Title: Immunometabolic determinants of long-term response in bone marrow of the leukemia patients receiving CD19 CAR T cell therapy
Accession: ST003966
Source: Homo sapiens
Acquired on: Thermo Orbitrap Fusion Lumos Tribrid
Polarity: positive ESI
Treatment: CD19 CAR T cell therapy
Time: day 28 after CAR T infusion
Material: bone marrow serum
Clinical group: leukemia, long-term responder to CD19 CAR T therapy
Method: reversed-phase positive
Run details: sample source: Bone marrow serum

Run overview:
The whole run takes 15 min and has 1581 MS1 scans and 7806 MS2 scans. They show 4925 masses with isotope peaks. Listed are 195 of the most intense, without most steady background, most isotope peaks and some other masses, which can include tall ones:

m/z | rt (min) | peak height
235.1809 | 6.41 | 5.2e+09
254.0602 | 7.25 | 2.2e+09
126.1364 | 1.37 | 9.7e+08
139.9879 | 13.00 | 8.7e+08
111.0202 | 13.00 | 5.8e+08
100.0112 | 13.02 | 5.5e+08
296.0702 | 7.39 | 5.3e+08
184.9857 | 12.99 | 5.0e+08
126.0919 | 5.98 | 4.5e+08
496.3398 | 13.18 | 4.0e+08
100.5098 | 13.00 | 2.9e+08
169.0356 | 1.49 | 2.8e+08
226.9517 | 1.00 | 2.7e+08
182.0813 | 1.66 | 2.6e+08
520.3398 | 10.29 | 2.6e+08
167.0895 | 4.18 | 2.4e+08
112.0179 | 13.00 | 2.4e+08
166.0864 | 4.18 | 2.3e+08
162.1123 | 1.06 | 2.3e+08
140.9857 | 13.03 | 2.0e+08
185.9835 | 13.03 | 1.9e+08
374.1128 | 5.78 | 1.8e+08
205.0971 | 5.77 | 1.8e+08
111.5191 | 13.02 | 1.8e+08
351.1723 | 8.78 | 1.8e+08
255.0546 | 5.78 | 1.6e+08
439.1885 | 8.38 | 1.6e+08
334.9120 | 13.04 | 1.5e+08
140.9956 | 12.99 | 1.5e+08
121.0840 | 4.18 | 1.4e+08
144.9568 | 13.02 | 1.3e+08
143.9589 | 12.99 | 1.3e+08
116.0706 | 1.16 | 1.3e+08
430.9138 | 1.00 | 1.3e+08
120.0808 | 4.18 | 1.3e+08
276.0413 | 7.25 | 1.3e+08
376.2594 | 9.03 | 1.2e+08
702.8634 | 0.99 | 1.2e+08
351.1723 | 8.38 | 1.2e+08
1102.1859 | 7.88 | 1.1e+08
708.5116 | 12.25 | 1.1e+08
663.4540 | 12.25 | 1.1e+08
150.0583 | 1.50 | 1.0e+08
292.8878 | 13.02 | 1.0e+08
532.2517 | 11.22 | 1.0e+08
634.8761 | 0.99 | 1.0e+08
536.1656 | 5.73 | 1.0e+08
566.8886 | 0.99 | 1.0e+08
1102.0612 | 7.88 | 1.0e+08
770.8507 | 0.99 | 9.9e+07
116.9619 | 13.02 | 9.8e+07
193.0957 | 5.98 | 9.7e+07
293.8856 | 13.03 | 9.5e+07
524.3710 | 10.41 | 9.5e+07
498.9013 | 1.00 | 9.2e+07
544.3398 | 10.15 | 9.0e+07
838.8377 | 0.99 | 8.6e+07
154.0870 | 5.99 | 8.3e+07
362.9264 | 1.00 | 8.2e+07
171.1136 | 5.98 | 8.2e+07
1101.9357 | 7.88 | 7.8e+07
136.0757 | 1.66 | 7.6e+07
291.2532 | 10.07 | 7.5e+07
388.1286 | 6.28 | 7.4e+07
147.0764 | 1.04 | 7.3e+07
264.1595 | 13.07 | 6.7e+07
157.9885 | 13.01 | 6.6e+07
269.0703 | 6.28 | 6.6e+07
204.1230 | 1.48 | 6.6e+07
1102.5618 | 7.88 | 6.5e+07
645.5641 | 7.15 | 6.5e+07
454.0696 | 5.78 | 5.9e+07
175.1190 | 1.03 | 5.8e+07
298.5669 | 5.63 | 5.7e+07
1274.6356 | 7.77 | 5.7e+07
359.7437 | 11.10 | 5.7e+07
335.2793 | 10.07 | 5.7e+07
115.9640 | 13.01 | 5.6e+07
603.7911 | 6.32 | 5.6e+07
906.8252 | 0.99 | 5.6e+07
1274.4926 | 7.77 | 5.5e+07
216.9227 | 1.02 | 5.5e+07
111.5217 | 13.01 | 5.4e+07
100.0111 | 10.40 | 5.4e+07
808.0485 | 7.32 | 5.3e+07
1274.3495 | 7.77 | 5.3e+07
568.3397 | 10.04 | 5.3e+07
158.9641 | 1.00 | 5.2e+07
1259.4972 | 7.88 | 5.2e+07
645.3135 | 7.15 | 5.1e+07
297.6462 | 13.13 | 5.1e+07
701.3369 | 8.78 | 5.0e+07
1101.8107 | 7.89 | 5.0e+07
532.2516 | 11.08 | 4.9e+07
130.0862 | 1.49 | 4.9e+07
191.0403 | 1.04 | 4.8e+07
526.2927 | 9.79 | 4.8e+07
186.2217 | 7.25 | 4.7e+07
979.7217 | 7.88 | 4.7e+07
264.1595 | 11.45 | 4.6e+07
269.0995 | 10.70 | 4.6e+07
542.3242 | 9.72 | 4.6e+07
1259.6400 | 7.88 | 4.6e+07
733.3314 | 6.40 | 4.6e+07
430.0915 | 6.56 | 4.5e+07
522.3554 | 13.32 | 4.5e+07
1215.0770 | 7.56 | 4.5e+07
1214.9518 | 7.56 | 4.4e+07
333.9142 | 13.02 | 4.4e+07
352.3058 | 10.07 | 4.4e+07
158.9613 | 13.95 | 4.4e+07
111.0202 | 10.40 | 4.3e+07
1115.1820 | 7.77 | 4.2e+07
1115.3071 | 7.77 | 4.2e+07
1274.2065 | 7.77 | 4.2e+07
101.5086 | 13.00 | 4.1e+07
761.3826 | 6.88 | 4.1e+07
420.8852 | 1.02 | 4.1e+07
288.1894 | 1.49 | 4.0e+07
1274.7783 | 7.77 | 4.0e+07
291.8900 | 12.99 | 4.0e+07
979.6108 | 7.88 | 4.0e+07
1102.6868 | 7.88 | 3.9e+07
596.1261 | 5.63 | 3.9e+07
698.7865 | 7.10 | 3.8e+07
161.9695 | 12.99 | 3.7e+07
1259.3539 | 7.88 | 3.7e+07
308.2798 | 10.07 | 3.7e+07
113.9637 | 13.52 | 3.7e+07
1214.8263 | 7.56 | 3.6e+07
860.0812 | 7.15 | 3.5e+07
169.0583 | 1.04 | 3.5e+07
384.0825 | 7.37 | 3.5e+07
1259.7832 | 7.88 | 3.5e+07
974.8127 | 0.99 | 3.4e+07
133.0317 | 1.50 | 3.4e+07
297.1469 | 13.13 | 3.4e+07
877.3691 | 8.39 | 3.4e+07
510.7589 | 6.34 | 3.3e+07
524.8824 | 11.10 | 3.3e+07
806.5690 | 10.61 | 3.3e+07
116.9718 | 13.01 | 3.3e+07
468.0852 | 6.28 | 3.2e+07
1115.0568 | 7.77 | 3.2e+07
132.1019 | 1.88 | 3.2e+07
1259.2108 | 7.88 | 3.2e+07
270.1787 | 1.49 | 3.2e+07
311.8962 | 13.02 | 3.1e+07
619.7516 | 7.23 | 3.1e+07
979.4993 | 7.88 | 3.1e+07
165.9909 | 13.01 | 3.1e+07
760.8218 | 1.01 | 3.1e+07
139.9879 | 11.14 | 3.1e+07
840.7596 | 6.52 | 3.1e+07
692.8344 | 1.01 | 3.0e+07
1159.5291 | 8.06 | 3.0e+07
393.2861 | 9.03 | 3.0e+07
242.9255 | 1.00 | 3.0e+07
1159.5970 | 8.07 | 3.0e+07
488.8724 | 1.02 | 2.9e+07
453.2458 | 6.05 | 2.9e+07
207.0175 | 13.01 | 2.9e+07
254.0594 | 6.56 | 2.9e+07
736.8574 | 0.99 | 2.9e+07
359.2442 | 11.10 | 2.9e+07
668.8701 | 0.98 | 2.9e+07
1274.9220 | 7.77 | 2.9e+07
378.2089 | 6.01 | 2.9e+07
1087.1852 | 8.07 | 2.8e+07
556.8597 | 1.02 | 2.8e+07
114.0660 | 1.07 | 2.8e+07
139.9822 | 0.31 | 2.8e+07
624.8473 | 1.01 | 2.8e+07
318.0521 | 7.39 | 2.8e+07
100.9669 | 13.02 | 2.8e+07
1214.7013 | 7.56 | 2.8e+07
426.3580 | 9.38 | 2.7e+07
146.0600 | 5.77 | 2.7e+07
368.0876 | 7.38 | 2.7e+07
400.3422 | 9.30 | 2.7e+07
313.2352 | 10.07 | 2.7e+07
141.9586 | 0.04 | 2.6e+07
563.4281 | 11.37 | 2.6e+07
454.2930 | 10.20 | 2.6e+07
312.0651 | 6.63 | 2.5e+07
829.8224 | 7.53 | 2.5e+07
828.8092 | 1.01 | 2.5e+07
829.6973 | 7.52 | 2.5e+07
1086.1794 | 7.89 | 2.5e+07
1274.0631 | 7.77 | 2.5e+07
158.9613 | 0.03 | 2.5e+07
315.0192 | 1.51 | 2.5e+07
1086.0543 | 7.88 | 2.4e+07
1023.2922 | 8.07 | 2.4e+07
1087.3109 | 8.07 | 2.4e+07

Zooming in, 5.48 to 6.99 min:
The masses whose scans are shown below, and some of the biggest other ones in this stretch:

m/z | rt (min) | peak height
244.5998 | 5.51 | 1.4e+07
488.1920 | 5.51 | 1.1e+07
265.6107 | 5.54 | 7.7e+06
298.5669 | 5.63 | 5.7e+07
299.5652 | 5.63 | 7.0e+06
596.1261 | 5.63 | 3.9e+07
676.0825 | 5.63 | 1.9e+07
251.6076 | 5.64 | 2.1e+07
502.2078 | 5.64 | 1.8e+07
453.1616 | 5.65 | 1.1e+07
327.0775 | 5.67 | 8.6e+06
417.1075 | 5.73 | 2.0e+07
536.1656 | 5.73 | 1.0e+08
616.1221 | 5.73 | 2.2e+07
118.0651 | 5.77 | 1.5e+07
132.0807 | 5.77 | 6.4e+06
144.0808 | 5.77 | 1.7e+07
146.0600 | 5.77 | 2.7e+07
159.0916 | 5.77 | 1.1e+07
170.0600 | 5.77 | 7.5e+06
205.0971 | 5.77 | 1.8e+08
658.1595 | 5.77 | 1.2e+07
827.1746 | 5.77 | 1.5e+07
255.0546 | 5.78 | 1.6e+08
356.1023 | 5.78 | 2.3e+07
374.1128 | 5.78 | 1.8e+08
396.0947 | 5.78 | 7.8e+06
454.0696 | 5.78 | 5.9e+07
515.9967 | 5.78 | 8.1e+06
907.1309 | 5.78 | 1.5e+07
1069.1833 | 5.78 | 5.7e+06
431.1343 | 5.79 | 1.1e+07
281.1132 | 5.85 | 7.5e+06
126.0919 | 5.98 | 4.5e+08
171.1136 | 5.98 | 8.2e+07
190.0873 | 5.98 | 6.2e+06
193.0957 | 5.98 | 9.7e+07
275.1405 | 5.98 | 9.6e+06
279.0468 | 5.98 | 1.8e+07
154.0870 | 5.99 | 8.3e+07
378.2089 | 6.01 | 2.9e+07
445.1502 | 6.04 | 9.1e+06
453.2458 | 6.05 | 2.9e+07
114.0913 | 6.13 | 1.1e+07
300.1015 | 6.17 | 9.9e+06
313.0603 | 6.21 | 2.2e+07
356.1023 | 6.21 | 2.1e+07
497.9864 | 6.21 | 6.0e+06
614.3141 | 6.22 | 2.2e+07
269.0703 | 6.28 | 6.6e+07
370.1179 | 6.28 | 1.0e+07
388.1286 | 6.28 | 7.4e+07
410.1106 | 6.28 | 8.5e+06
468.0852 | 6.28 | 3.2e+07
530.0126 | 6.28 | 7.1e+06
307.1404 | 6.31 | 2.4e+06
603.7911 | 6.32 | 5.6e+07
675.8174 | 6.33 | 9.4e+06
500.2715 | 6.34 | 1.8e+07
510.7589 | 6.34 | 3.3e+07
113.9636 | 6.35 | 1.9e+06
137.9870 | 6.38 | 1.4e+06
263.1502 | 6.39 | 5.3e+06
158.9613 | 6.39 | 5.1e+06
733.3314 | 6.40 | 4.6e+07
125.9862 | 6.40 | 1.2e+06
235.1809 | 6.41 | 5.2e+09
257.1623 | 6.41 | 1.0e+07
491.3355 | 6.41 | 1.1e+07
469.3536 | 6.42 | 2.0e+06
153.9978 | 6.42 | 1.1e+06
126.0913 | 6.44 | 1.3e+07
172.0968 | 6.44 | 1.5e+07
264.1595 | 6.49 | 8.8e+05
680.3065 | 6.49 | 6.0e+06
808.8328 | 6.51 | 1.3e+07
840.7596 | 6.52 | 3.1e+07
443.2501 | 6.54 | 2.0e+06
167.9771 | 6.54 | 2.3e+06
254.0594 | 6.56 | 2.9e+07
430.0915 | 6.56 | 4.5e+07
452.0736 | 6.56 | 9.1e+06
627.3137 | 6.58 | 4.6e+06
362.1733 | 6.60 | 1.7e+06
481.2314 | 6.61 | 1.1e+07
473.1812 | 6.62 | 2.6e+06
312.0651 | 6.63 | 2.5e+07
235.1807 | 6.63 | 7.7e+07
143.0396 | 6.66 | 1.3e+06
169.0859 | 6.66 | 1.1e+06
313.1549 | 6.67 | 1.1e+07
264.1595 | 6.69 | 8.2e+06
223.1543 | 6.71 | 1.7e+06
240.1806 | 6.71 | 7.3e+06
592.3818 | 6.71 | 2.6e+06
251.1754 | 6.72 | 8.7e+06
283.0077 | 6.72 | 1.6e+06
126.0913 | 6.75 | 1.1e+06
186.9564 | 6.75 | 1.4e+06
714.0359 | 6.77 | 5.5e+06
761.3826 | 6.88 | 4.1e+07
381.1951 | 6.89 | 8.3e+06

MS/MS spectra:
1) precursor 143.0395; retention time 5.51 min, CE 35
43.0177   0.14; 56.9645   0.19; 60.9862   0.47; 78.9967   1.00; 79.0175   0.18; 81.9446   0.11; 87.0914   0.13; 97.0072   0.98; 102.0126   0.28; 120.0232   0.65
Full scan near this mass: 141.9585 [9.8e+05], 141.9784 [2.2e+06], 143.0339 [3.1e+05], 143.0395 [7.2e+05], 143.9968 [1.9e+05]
Formula: undetermined. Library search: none.

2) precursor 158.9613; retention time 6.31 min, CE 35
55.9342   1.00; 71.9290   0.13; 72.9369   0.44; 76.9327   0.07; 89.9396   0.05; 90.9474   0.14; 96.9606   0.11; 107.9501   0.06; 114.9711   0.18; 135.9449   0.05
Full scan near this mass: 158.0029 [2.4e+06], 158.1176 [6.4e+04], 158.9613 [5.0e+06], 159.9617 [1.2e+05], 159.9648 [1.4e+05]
Reads as salt cluster ion.

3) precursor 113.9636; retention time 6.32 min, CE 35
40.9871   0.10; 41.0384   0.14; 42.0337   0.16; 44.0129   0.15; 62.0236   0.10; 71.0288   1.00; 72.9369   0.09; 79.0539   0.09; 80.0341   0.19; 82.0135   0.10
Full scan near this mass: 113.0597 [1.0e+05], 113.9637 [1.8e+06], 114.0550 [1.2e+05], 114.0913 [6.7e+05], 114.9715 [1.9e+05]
Formula: undetermined. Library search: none.

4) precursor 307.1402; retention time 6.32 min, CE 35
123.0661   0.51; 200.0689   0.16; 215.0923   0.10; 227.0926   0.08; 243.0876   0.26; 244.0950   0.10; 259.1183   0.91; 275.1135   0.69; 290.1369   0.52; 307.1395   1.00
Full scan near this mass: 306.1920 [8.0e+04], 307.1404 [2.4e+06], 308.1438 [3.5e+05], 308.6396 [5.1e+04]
Likely formula C14H18N4O4 ([M+H]+, ion C14H19N4O4+).
Peak assignments: 307.1395 C14H19N4O4+ (precursor) | 290.1369 C14H18N4O3+• | 275.1135 C13H15N4O3+ (loss of CH4O) | 259.1183 C13H15N4O2+ (loss of CH4O2) | 244.0950 C12H12N4O2+• | 243.0876 C12H11N4O2+ | 227.0926 C12H11N4O+ | 215.0923 C11H11N4O+ (loss of C3H8O3) | 200.0689 C10H8N4O+• | 123.0661 C5H7N4+ (loss of C9H12O4)

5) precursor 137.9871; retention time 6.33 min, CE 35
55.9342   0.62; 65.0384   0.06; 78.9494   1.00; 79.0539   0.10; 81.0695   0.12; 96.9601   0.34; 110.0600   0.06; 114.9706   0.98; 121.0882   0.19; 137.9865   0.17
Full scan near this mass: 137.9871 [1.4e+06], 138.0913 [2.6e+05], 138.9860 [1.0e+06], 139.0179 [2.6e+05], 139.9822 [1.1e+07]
Formula: undetermined. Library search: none.

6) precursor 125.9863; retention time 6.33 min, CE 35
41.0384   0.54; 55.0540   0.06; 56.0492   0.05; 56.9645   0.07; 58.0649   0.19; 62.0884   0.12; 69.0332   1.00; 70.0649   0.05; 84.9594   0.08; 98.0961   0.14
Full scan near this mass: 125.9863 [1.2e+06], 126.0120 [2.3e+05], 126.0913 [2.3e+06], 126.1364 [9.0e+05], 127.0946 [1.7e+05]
Formula: undetermined. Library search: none. The spectrum may be mixed.

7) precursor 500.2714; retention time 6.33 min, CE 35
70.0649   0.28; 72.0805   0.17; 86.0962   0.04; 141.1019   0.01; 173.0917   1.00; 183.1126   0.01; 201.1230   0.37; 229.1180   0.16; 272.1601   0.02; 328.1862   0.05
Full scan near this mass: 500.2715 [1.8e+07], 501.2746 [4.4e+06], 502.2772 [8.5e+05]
Likely formula C22H37N5O8 ([M+H]+, ion C22H38N5O8+).
Peak assignments: 328.1862 C15H26N3O5+ (loss of C7H12N2O3) | 229.1180 C10H17N2O4+ | 201.1230 C9H17N2O3+ | 173.0917 C7H13N2O3+ | 72.0805 C4H10N+ | 70.0649 C4H8N+
Chance of each structure for C22H37N5O8 [M+H]+: CC(C)CC(NC(=O)C(N)CC(=O)O)C(=O)NC(C(=O)N1CCCC1C(=O)NCC(=O)O)C(C)C (in silico), p=6% | CC(C)CC(N)C(=O)NC(CC(=O)O)C(=O)NC(C(=O)N1CCCC1C(=O)NCC(=O)O)C(C)C (in silico), p=4% | other, p=90%

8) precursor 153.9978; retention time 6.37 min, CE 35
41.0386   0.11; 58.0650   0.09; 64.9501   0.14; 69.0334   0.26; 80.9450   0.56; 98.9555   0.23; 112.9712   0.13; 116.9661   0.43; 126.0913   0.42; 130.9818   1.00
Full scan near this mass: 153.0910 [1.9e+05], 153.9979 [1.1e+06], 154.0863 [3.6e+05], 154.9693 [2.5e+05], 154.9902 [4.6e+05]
Reads as inorganic or metal-containing ion.

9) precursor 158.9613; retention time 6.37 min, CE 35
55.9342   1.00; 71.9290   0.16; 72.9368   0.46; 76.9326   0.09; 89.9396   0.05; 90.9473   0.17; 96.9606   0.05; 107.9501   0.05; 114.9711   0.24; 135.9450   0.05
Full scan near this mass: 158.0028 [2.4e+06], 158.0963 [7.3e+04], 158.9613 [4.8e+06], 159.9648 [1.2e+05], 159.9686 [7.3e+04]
Reads as salt cluster ion.

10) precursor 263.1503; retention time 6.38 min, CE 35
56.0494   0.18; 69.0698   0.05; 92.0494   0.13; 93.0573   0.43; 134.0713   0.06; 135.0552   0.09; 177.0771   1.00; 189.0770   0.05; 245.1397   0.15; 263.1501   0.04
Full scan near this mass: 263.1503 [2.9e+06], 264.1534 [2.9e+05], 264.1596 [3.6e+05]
Likely formula C13H18N4O2 ([M+H]+, ion C13H19N4O2+).
Peak assignments: 263.1501 C13H19N4O2+ (precursor) | 245.1397 C13H17N4O+ (loss of H2O) | 189.0770 C9H9N4O+ (loss of C4H10O) | 177.0771 C8H9N4O+ (loss of C5H10O) | 135.0552 C7H7N2O+ (loss of C6H12N2O) | 134.0713 C7H8N3+ (loss of C6H11NO2) | 93.0573 C6H7N+• | 92.0494 C6H6N+ (loss of C7H13N3O2) | 69.0698 C5H9+ (loss of C8H10N4O2) | 56.0494 C3H6N+

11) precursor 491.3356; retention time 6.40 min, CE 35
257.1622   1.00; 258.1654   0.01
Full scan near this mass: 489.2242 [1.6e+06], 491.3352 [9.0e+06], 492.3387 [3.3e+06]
Likely formula C14H22N2O ([2M+Na]+, ion C28H44N4NaO2+). This ion alone may not settle the call.
Peak assignments: 257.1622 C14H22N2NaO+

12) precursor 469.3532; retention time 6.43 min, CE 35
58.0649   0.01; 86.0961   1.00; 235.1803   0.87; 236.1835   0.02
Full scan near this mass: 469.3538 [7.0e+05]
Elutes with scan 11, and together they fit one molecule, C14H22N2O, as [2M+Na]+ there and [2M+H]+ here. The ion is then C28H45N4O2+.
Peak assignments: 235.1803 C14H23N2O+ | 86.0961 C5H12N+

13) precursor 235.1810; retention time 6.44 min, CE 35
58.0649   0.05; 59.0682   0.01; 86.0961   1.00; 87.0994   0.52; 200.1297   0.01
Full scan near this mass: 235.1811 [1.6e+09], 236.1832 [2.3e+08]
Elutes with scan 11, and the two masses fit one molecule, C14H22N2O, as [2M+Na]+ there and [M+H]+ here. So this ion is probably C14H23N2O+.
Peak assignments: 86.0961 C5H12N+ (loss of C9H11NO) | 58.0649 C3H8N+ (loss of C11H15NO)

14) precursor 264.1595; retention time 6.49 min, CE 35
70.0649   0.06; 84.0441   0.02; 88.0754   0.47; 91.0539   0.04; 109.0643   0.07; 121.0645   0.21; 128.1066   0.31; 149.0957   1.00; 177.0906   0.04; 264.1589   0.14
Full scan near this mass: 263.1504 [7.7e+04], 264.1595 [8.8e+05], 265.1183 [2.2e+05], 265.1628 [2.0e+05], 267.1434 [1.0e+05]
Ion formula C15H22NO3+; adduct and structure open.
Peak assignments: 264.1589 C15H22NO3+ (precursor) | 177.0906 C11H13O2+ (loss of C4H9NO) | 149.0957 C10H13O+ (loss of C5H9NO2) | 128.1066 C7H14NO+ (loss of C8H8O2) | 121.0645 C8H9O+ (loss of C7H13NO2) | 109.0643 C7H9O+ (loss of C8H13NO2) | 88.0754 C4H10NO+ (loss of C11H12O2) | 70.0649 C4H8N+ (loss of C11H14O3)

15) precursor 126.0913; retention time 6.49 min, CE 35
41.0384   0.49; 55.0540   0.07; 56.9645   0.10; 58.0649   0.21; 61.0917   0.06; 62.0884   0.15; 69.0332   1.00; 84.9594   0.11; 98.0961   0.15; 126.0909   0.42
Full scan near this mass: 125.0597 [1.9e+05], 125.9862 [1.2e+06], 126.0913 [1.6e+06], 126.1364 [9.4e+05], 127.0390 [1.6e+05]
Ion formula C7H12NO+; adduct and structure open. May be an in-source fragment.
Peak assignments: 126.0909 C7H12NO+ (precursor) | 98.0961 C6H12N+ (loss of CO) | 69.0332 C4H5O+ (loss of C3H7N) | 58.0649 C3H8N+ (loss of C4H4O) | 55.0540 C4H7+ (loss of C3H5NO) | 41.0384 C3H5+ (loss of C4H7NO)

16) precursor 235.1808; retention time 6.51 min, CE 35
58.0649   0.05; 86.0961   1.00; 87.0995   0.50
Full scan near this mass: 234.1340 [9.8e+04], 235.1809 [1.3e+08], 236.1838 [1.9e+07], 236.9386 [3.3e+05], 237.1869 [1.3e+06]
Appears at about the same time as scan 11, and the two masses fit one molecule, C14H22N2O, as [2M+Na]+ there and [M+H]+ here. The ion is then C14H23N2O+.
Peak assignments: 86.0961 C5H12N+ (loss of C9H11NO) | 58.0649 C3H8N+ (loss of C11H15NO)

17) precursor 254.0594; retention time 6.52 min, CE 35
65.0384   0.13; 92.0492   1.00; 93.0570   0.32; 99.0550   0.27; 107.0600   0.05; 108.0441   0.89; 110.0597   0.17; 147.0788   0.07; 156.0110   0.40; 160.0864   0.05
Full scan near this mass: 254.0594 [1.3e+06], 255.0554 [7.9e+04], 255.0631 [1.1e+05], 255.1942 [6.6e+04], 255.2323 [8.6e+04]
Ion formula C10H12N3O3S+; adduct and structure open.
Peak assignments: 160.0864 C9H10N3+ (loss of CH2O3S) | 156.0110 C6H6NO2S+ (loss of C4H6N2O) | 110.0597 C6H8NO+ (loss of C4H4N2O2S) | 108.0441 C6H6NO+ (loss of C4H6N2O2S) | 107.0600 C6H7N2+ (loss of C4H5NO3S) | 99.0550 C4H7N2O+ (loss of C6H5NO2S) | 93.0570 C6H7N+• | 92.0492 C6H6N+ (loss of C4H6N2O3S) | 65.0384 C5H5+ (loss of C5H7N3O3S)

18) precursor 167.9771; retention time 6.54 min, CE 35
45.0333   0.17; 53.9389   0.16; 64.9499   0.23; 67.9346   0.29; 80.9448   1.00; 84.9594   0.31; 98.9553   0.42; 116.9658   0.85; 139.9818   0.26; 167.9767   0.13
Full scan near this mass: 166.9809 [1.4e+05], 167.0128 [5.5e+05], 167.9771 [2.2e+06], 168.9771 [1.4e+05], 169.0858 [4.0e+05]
Reads as inorganic or metal-containing ion.

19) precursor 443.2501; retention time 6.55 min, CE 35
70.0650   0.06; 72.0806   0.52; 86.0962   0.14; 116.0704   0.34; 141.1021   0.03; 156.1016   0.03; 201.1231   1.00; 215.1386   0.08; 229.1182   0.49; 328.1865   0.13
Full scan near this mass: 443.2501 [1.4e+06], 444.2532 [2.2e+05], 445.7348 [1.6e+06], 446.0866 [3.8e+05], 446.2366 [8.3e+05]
Likely formula C20H34N4O7 ([M+H]+, ion C20H35N4O7+).
Peak assignments: 328.1865 C15H26N3O5+ (loss of C5H9NO2) | 229.1182 C10H17N2O4+ | 215.1386 C10H19N2O3+ | 201.1231 C9H17N2O3+ | 116.0704 C5H10NO2+ | 86.0962 C5H12N+ | 72.0806 C4H10N+ | 70.0650 C4H8N+
Chance of each structure for C20H34N4O7 [M+H]+: CC(C)CC(NC(=O)C(N)CC(=O)O)C(=O)NC(C(=O)N1CCCC1C(=O)O)C(C)C (in silico), p=6% | CCC(C)C(NC(=O)C(N)CC(=O)O)C(=O)NC(C(=O)N1CCCC1C(=O)O)C(C)C (in silico), p=4% | other, p=90%

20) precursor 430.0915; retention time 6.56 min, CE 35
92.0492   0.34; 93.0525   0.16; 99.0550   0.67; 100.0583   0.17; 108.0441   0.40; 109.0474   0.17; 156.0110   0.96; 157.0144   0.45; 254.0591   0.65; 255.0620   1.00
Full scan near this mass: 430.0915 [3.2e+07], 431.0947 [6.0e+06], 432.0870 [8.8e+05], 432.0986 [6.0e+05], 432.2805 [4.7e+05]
Ion formula C16H20N3O9S+; adduct and structure open.
Peak assignments: 254.0591 C10H12N3O3S+ (loss of C6H8O6) | 156.0110 C6H6NO2S+ | 108.0441 C6H6NO+ | 99.0550 C4H7N2O+ | 92.0492 C6H6N+

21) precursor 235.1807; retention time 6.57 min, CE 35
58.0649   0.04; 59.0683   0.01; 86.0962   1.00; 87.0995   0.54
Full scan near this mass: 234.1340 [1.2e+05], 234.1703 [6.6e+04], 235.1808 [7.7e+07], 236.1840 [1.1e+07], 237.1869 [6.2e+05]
Likely formula C14H22N2O ([M+H]+, ion C14H23N2O+). Likely class: Benzene and substituted derivatives.
Peak assignments: 86.0962 C5H12N+ (loss of C9H11NO) | 58.0649 C3H8N+ (loss of C11H15NO)

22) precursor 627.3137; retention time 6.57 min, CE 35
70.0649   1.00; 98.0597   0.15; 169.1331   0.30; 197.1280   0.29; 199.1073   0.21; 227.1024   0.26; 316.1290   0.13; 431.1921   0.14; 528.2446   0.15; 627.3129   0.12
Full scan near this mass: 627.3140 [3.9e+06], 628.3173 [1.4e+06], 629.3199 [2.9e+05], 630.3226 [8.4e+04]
Likely formula C31H42N6O8 ([M+H]+, ion C31H43N6O8+).
Peak assignments: 627.3129 C31H43N6O8+ (precursor) | 528.2446 C26H34N5O7+ (loss of C5H9NO) | 431.1921 C21H27N4O6+ (loss of C10H16N2O2) | 316.1290 C16H18N3O4+ | 199.1073 C9H15N2O3+ | 197.1280 C10H17N2O2+ | 169.1331 C9H17N2O+ | 98.0597 C5H8NO+ | 70.0649 C4H8N+
Chance of each structure for C31H42N6O8 [M+H]+: CC(C)C(N)C(=O)N1CCCC1C(=O)N1CCCC1C(=O)NC(CCC(=O)O)C(=O)NC(Cc1c[nH]c2ccccc12)C(=O)O (in silico), p=21% | other, p=79%

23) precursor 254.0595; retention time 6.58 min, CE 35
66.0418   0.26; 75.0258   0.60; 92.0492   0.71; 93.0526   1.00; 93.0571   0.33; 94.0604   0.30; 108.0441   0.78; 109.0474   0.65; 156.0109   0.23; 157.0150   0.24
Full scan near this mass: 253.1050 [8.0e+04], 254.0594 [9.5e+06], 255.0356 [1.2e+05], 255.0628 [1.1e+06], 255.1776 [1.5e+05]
Elutes with scan 20, whose fragments include this mass, so it may be a piece formed before the scan. Without that clue: Ion formula C10H12N3O3S+; adduct and structure open.
Peak assignments: 156.0109 C6H6NO2S+ (loss of C4H6N2O) | 108.0441 C6H6NO+ (loss of C4H6N2O2S) | 93.0571 C6H7N+• | 92.0492 C6H6N+ (loss of C4H6N2O3S) | 75.0258 C3H7S+ (loss of C7H5N3O3)

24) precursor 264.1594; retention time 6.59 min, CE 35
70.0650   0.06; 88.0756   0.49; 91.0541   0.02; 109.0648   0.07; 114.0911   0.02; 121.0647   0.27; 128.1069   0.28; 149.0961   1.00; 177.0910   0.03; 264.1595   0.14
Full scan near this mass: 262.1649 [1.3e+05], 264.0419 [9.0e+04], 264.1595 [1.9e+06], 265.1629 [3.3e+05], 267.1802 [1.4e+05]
Likely formula C15H21NO3 ([M+H]+, ion C15H22NO3+).
Peak assignments: 264.1595 C15H22NO3+ (precursor) | 149.0961 C10H13O+ (loss of C5H9NO2) | 128.1069 C7H14NO+ (loss of C8H8O2) | 121.0647 C8H9O+ (loss of C7H13NO2) | 109.0648 C7H9O+ (loss of C8H13NO2) | 88.0756 C4H10NO+ (loss of C11H12O2) | 70.0650 C4H8N+ (loss of C11H14O3)
Chance of each structure for C15H21NO3 [M+H]+: 1-(4-methoxyphenyl)-2-methyl-2-morpholin-4-ylpropan-1-one, COc1ccc(C(=O)C(C)(C)N2CCOCC2)cc1, p=49% | 1-(3-methoxyphenyl)-2-methyl-2-morpholin-4-ylpropan-1-one, COc1cccc(C(=O)C(C)(C)N2CCOCC2)c1, p=26% | other, p=25%

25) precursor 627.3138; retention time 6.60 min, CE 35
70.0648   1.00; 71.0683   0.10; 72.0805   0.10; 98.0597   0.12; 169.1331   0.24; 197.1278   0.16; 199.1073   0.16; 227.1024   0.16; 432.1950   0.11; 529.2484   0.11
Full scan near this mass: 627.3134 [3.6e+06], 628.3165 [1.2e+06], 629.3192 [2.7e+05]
Likely formula C31H42N6O8 ([M+H]+, ion C31H43N6O8+). Likely class: Polypeptides.
Peak assignments: 199.1073 C9H15N2O3+ | 197.1278 C10H17N2O2+ | 169.1331 C9H17N2O+ | 98.0597 C5H8NO+ | 72.0805 C4H10N+ | 70.0648 C4H8N+
Chance of each structure for C31H42N6O8 [M+H]+: CC(C)C(N)C(=O)N1CCCC1C(=O)N1CCCC1C(=O)NC(CCC(=O)O)C(=O)NC(Cc1c[nH]c2ccccc12)C(=O)O (in silico), p=21% | other, p=79%

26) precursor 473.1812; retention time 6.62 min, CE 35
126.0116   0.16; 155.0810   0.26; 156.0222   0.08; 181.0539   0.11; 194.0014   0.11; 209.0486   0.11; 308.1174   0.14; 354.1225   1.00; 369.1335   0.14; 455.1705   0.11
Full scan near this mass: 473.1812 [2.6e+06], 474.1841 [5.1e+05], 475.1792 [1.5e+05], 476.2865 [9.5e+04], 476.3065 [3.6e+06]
Neutral losses: H2O to 455.1705. Formula: undetermined. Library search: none.

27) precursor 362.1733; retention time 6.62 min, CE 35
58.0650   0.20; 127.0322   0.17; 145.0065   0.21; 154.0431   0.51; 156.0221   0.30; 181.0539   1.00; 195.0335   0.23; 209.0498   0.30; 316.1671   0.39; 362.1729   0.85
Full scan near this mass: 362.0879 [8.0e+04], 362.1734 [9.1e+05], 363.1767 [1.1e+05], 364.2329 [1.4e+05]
Neutral losses: CH2O2 to 316.1671. Formula: undetermined. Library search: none.

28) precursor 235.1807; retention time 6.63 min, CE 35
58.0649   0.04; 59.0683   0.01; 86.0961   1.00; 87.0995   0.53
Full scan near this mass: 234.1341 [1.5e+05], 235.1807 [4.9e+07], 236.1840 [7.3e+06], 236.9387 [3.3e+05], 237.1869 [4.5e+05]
Likely formula C14H22N2O ([M+H]+, ion C14H23N2O+).
Peak assignments: 86.0961 C5H12N+ (loss of C9H11NO)

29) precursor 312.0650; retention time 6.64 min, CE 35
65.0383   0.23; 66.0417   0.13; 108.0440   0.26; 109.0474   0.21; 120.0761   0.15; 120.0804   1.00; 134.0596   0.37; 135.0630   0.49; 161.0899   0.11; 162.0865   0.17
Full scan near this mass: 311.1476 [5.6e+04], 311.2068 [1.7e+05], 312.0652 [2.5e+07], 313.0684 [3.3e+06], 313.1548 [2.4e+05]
Tentative composition C12H14N3O5S+.
Peak assignments: 134.0596 C8H8NO+ (loss of C4H6N2O4S) | 120.0804 C8H10N+ (loss of C4H4N2O5S) | 108.0440 C6H6NO+ | 65.0383 C5H5+
Chance of each structure for C12H13N3O5S [M+H]+: COc1cc(NS(=O)(=O)c2ccc(NC(C)=O)cc2)no1 (in silico), p=12% | N4-acetyl-5-hydroxysulfamethoxazole*, CC(=O)Nc1ccc(S(=O)(=O)Nc2cc(CO)on2)cc1, p=4% | other, p=84%

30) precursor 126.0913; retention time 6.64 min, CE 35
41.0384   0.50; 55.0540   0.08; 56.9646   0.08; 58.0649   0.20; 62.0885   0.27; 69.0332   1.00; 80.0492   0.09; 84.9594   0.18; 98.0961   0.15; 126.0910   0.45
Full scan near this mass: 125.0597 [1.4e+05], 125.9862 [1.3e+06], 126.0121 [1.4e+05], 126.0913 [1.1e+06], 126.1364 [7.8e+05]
Ion formula C7H12NO+; adduct and structure open.
Peak assignments: 126.0910 C7H12NO+ (precursor) | 98.0961 C6H12N+ (loss of CO) | 80.0492 C5H6N+ (loss of C2H6O) | 69.0332 C4H5O+ (loss of C3H7N) | 58.0649 C3H8N+ (loss of C4H4O) | 55.0540 C4H7+ (loss of C3H5NO) | 41.0384 C3H5+ (loss of C4H7NO)
Chance of each structure for C7H13NO2 [M+H-H2O]+: N-(2-Hydroxypropyl)methacrylamide, C=C(C)C(=O)NCC(C)O, p=15% | other, p=85%

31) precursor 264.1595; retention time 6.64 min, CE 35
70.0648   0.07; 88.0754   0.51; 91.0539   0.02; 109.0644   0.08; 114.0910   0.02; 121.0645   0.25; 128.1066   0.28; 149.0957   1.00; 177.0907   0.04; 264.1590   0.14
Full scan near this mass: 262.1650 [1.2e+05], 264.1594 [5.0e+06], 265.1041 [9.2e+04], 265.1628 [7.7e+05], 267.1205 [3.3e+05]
Ion formula C15H22NO3+; adduct and structure open. Likely class: Organooxygen compounds.
Peak assignments: 264.1590 C15H22NO3+ (precursor) | 149.0957 C10H13O+ (loss of C5H9NO2) | 128.1066 C7H14NO+ (loss of C8H8O2) | 121.0645 C8H9O+ (loss of C7H13NO2) | 109.0644 C7H9O+ (loss of C8H13NO2) | 88.0754 C4H10NO+ (loss of C11H12O2) | 70.0648 C4H8N+ (loss of C11H14O3)

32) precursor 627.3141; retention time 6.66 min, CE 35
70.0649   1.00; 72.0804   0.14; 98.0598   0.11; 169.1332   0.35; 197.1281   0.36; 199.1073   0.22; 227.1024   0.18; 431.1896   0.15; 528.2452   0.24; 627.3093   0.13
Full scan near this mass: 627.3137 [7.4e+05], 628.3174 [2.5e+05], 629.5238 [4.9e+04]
Likely formula C31H42N6O8 ([M+H]+, ion C31H43N6O8+). Likely class: Polypeptides.
Peak assignments: 627.3093 C31H43N6O8+ (precursor) | 199.1073 C9H15N2O3+ | 197.1281 C10H17N2O2+ | 169.1332 C9H17N2O+ | 98.0598 C5H8NO+ | 72.0804 C4H10N+ | 70.0649 C4H8N+
Chance of each structure for C31H42N6O8 [M+H]+: CC(C)C(N)C(=O)N1CCCC1C(=O)N1CCCC1C(=O)NC(CCC(=O)O)C(=O)NC(Cc1c[nH]c2ccccc12)C(=O)O (in silico), p=21% | other, p=79%

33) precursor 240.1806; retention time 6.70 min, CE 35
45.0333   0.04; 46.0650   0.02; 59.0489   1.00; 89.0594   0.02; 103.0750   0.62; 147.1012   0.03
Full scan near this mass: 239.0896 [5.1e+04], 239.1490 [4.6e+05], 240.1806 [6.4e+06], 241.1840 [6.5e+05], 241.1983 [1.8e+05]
Tetraglyme, COCCOCCOCCOCCOC or a close isomer (C10H22O5, [M+NH4]+).
Peak assignments: 103.0750 C5H11O2+ | 59.0489 C3H7O+ | 45.0333 C2H5O+
Chance of each structure for C10H22O5 [M+NH4]+: Tetraglyme, COCCOCCOCCOCCOC, p=49% | other, p=51%

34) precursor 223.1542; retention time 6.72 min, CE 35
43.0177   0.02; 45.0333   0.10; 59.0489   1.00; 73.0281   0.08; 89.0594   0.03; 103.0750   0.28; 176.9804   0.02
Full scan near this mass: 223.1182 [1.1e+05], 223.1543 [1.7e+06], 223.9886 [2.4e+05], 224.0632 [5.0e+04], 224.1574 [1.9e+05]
Comes out with scan 33, and the two masses fit one molecule, C10H22O5, as [M+NH4]+ there and [M+H]+ here. So this ion is probably C10H23O5+.
Peak assignments: 103.0750 C5H11O2+ (loss of C5H12O3) | 73.0281 C3H5O2+ | 59.0489 C3H7O+ (loss of C7H16O4) | 45.0333 C2H5O+ (loss of C8H18O4)

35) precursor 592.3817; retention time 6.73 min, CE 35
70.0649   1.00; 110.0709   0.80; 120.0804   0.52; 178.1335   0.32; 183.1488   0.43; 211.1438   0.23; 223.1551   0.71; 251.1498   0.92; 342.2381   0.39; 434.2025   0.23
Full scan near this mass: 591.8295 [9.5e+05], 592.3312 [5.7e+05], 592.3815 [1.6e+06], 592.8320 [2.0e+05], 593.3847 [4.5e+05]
Tentatively CCC(C)C(NC(=O)C1CCCN1C(=O)C(Cc1cnc[nH]1)NC(=O)C(CC(C)C)NC(=O)C(N)CC(C)C)C(=O)O or a related isomer (C29H49N7O6, [M+H]+). The spectrum may be mixed.
Peak assignments: 434.2025 C20H28N5O6+ (loss of C9H22N2) | 251.1498 C12H19N4O2+ | 223.1551 C11H19N4O+ | 211.1438 C11H19N2O2+ | 183.1488 C10H19N2O+ | 178.1335 C10H16N3+ | 120.0804 C8H10N+ | 110.0709 C5H8N3+ | 70.0649 C4H8N+

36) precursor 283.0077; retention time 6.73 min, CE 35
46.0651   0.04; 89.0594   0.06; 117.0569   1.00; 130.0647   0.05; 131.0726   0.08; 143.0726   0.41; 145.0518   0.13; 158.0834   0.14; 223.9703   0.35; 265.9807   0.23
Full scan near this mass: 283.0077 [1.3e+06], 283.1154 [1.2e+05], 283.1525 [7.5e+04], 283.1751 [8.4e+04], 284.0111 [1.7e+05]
Likely formula C11H11BrN2O2 ([M+H]+, ion C11H12BrN2O2+).
Peak assignments: 265.9807 C11H9BrNO2+ (loss of NH3) | 223.9703 C9H7BrNO+ (loss of C2H5NO) | 158.0834 C10H10N2+• | 145.0518 C9H7NO+• | 143.0726 C10H9N+• | 130.0647 C9H8N+ (loss of C2H4BrNO2) | 117.0569 C8H7N+• | 46.0651 C2H8N+
Chance of each structure for C11H11BrN2O2 [M+H]+: 5-Bromo-tryptophan, NC(Cc1c[nH]c2ccc(Br)cc12)C(=O)O, p=25% | 2-amino-3-(6-bromo-1H-indol-3-yl)propanoic acid, NC(Cc1c[nH]c2cc(Br)ccc12)C(=O)O, p=15% | other, p=60%

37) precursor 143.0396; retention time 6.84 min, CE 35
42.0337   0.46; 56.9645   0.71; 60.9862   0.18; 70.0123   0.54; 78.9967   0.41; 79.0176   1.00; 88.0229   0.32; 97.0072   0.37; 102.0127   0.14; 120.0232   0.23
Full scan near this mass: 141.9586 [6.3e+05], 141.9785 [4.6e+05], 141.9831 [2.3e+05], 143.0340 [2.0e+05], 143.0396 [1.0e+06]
Formula: undetermined. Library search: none.

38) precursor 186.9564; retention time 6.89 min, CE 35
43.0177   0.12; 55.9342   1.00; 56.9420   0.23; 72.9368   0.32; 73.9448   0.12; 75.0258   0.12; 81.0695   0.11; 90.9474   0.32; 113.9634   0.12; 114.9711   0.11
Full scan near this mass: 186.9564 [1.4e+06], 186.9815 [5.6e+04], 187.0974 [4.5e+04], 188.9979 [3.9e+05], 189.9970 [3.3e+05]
Reads as inorganic or metal-containing ion.

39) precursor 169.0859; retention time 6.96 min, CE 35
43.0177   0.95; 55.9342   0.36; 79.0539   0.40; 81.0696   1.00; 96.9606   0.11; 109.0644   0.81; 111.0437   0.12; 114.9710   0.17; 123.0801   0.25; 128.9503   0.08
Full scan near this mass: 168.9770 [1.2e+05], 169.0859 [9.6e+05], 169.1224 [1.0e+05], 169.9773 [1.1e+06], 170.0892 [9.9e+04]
Ion formula C9H13O3+; adduct and structure open.
Peak assignments: 123.0801 C8H11O+ (loss of CH2O2) | 111.0437 C6H7O2+ (loss of C3H6O) | 109.0644 C7H9O+ (loss of C2H4O2) | 81.0696 C6H9+ (loss of C3H4O3) | 79.0539 C6H7+ (loss of C3H6O3) | 43.0177 C2H3O+ (loss of C7H10O2)
Chance of each structure for C9H12O3 [M+H]+: 3-methyl-2-(3-oxobutyl)-2H-furan-5-one, CC(=O)CCC1OC(=O)C=C1C, p=18% | CC(=O)CCC1=C(C)COC1=O (in silico), p=6% | 3,5-dimethyl-5-(2-oxopropyl)furan-2-one, CC(=O)CC1(C)C=C(C)C(=O)O1, p=5% | other, p=71%

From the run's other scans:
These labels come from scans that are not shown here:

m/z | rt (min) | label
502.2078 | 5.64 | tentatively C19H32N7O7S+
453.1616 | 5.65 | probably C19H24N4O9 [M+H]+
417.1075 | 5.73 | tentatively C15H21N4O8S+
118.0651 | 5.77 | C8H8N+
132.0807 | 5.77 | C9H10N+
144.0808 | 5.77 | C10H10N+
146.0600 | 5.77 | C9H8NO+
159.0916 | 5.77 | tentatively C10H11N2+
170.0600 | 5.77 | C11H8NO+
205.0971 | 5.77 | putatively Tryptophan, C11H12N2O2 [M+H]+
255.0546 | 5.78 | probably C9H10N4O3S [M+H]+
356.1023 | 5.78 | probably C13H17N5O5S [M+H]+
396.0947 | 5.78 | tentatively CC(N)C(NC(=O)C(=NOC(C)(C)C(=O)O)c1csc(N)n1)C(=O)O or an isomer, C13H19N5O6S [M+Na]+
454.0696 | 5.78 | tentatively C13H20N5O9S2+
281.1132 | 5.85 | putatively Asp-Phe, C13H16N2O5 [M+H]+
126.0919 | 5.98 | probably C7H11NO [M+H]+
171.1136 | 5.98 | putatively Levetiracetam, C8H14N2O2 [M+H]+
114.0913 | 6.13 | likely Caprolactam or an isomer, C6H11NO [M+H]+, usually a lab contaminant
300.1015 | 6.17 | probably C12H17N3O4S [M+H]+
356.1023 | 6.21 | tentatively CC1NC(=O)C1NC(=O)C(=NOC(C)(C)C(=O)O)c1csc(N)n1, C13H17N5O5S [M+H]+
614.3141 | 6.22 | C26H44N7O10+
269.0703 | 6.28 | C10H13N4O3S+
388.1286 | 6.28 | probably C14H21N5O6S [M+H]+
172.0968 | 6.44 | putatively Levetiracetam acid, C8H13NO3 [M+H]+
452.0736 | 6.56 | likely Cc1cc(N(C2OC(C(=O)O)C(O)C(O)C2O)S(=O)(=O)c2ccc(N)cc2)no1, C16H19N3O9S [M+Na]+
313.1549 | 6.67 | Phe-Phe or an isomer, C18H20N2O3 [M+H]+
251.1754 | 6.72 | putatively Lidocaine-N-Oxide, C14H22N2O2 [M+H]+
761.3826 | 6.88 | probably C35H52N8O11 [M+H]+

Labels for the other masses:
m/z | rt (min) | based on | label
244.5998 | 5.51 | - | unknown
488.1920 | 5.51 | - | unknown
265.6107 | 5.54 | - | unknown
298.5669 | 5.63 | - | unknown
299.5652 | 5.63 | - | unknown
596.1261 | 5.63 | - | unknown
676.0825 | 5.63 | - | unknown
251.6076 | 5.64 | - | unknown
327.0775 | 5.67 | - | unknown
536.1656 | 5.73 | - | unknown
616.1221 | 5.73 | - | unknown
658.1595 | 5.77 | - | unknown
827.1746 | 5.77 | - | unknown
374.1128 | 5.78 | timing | probably [M+H]+ of the molecule that gives 396.0947 (C13H19N5O6S)
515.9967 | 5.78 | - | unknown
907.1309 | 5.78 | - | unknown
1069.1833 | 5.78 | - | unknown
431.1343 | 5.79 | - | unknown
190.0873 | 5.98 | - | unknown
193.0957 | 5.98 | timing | probably [M+Na]+ of the molecule that gives 171.1136 (putatively Levetiracetam)
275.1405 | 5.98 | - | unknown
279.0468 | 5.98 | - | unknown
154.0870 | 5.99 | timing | probably [M+H-NH3]+ of the molecule that gives 171.1136 (putatively Levetiracetam)
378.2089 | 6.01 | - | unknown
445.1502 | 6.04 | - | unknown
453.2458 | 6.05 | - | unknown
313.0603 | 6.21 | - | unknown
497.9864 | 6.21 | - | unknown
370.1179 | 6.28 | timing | probably [M+H-H2O]+ of the molecule that gives 388.1286 (C14H21N5O6S)
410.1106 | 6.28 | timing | probably [M+Na]+ of the molecule that gives 388.1286 (C14H21N5O6S)
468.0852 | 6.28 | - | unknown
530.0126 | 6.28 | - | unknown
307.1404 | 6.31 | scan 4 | probably C14H18N4O4 [M+H]+
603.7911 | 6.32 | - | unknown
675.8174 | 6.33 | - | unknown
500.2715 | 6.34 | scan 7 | probably C22H37N5O8 [M+H]+
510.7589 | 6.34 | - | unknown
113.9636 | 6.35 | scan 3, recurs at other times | unknown (perhaps background, or a peak's tail)
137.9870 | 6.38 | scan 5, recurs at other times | unknown (perhaps background, or a peak's tail)
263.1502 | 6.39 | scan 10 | probably C13H18N4O2 [M+H]+
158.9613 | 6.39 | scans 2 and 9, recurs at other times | probably a salt cluster ion (perhaps background, or a peak's tail)
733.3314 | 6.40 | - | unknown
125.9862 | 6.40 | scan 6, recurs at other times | unknown (perhaps background, or a peak's tail)
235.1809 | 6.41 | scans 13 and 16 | probably C14H22N2O [M+H]+
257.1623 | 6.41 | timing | probably [M+Na]+ of the molecule that gives 235.1809 (C14H22N2O)
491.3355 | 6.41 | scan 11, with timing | probably [2M+Na]+ of the molecule that gives 235.1809 (C14H22N2O)
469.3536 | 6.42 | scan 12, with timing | probably [2M+H]+ of the molecule that gives 235.1809 (C14H22N2O)
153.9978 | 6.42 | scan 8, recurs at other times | probably an inorganic or metal-containing ion (perhaps background, or a peak's tail)
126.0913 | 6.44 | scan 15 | C7H12NO+
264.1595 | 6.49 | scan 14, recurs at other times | C15H22NO3+ (perhaps background, or a peak's tail)
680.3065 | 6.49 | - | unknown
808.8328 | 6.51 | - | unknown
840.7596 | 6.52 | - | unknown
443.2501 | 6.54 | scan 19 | probably C20H34N4O7 [M+H]+
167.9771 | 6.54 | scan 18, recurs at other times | probably an inorganic or metal-containing ion (perhaps background, or a peak's tail)
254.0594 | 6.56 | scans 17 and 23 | C10H12N3O3S+
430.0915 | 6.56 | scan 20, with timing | probably [M+H]+ of the molecule that gives 452.0736 (C16H19N3O9S)
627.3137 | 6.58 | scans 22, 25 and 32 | probably C31H42N6O8 [M+H]+
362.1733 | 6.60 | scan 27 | unknown
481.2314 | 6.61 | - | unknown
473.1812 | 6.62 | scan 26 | unknown
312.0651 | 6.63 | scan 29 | tentatively C12H14N3O5S+
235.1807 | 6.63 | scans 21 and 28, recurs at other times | probably C14H22N2O [M+H]+ (perhaps background, or a peak's tail)
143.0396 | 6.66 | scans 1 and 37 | unknown
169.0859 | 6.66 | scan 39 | C9H13O3+
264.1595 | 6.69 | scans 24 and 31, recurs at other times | probably C15H21NO3 [M+H]+ (perhaps background, or a peak's tail)
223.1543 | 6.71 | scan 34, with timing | probably [M+H]+ of the molecule that gives 240.1806 (Tetraglyme or an isomer), usually a lab contaminant
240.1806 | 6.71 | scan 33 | Tetraglyme or an isomer, C10H22O5 [M+NH4]+, usually a lab contaminant
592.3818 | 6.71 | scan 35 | tentatively CCC(C)C(NC(=O)C1CCCN1C(=O)C(Cc1cnc[nH]1)NC(=O)C(CC(C)C)NC(=O)C(N)CC(C)C)C(=O)O or an isomer, C29H49N7O6 [M+H]+ (the spectrum may be mixed)
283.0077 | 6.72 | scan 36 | probably C11H11BrN2O2 [M+H]+
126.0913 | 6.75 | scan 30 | C7H12NO+
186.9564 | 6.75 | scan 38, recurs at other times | probably an inorganic or metal-containing ion (perhaps background, or a peak's tail)
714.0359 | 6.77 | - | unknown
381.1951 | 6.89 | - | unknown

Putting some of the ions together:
- At 5.78 min, 2 masses probably come from one molecule, tentatively CC(N)C(NC(=O)C(=NOC(C)(C)C(=O)O)c1csc(N)n1)C(=O)O or an isomer (C13H19N5O6S): 396.0947 [M+Na]+ and 374.1128 [M+H]+.
- At 5.98 min, 3 masses probably come from one molecule, putatively Levetiracetam (C8H14N2O2): 171.1136 [M+H]+, 193.0957 [M+Na]+ and 154.0870 [M+H-NH3]+.
- At 6.28 min, 3 masses probably come from one molecule, C14H21N5O6S: 388.1286 [M+H]+, 410.1106 [M+Na]+ and 370.1179 [M+H-H2O]+.
- At 6.41 min, 4 masses probably come from one molecule, C14H22N2O: 235.1809 [M+H]+, 257.1623 [M+Na]+, 469.3536 [2M+H]+ and 491.3355 [2M+Na]+.
- At 6.56 min, 2 masses probably come from one molecule, likely Cc1cc(N(C2OC(C(=O)O)C(O)C(O)C2O)S(=O)(=O)c2ccc(N)cc2)no1 (C16H19N3O9S): 452.0736 [M+Na]+ and 430.0915 [M+H]+.
- At 6.71 min, 2 masses probably come from one molecule, Tetraglyme or an isomer (C10H22O5), usually a lab contaminant: 240.1806 [M+NH4]+ and 223.1543 [M+H]+.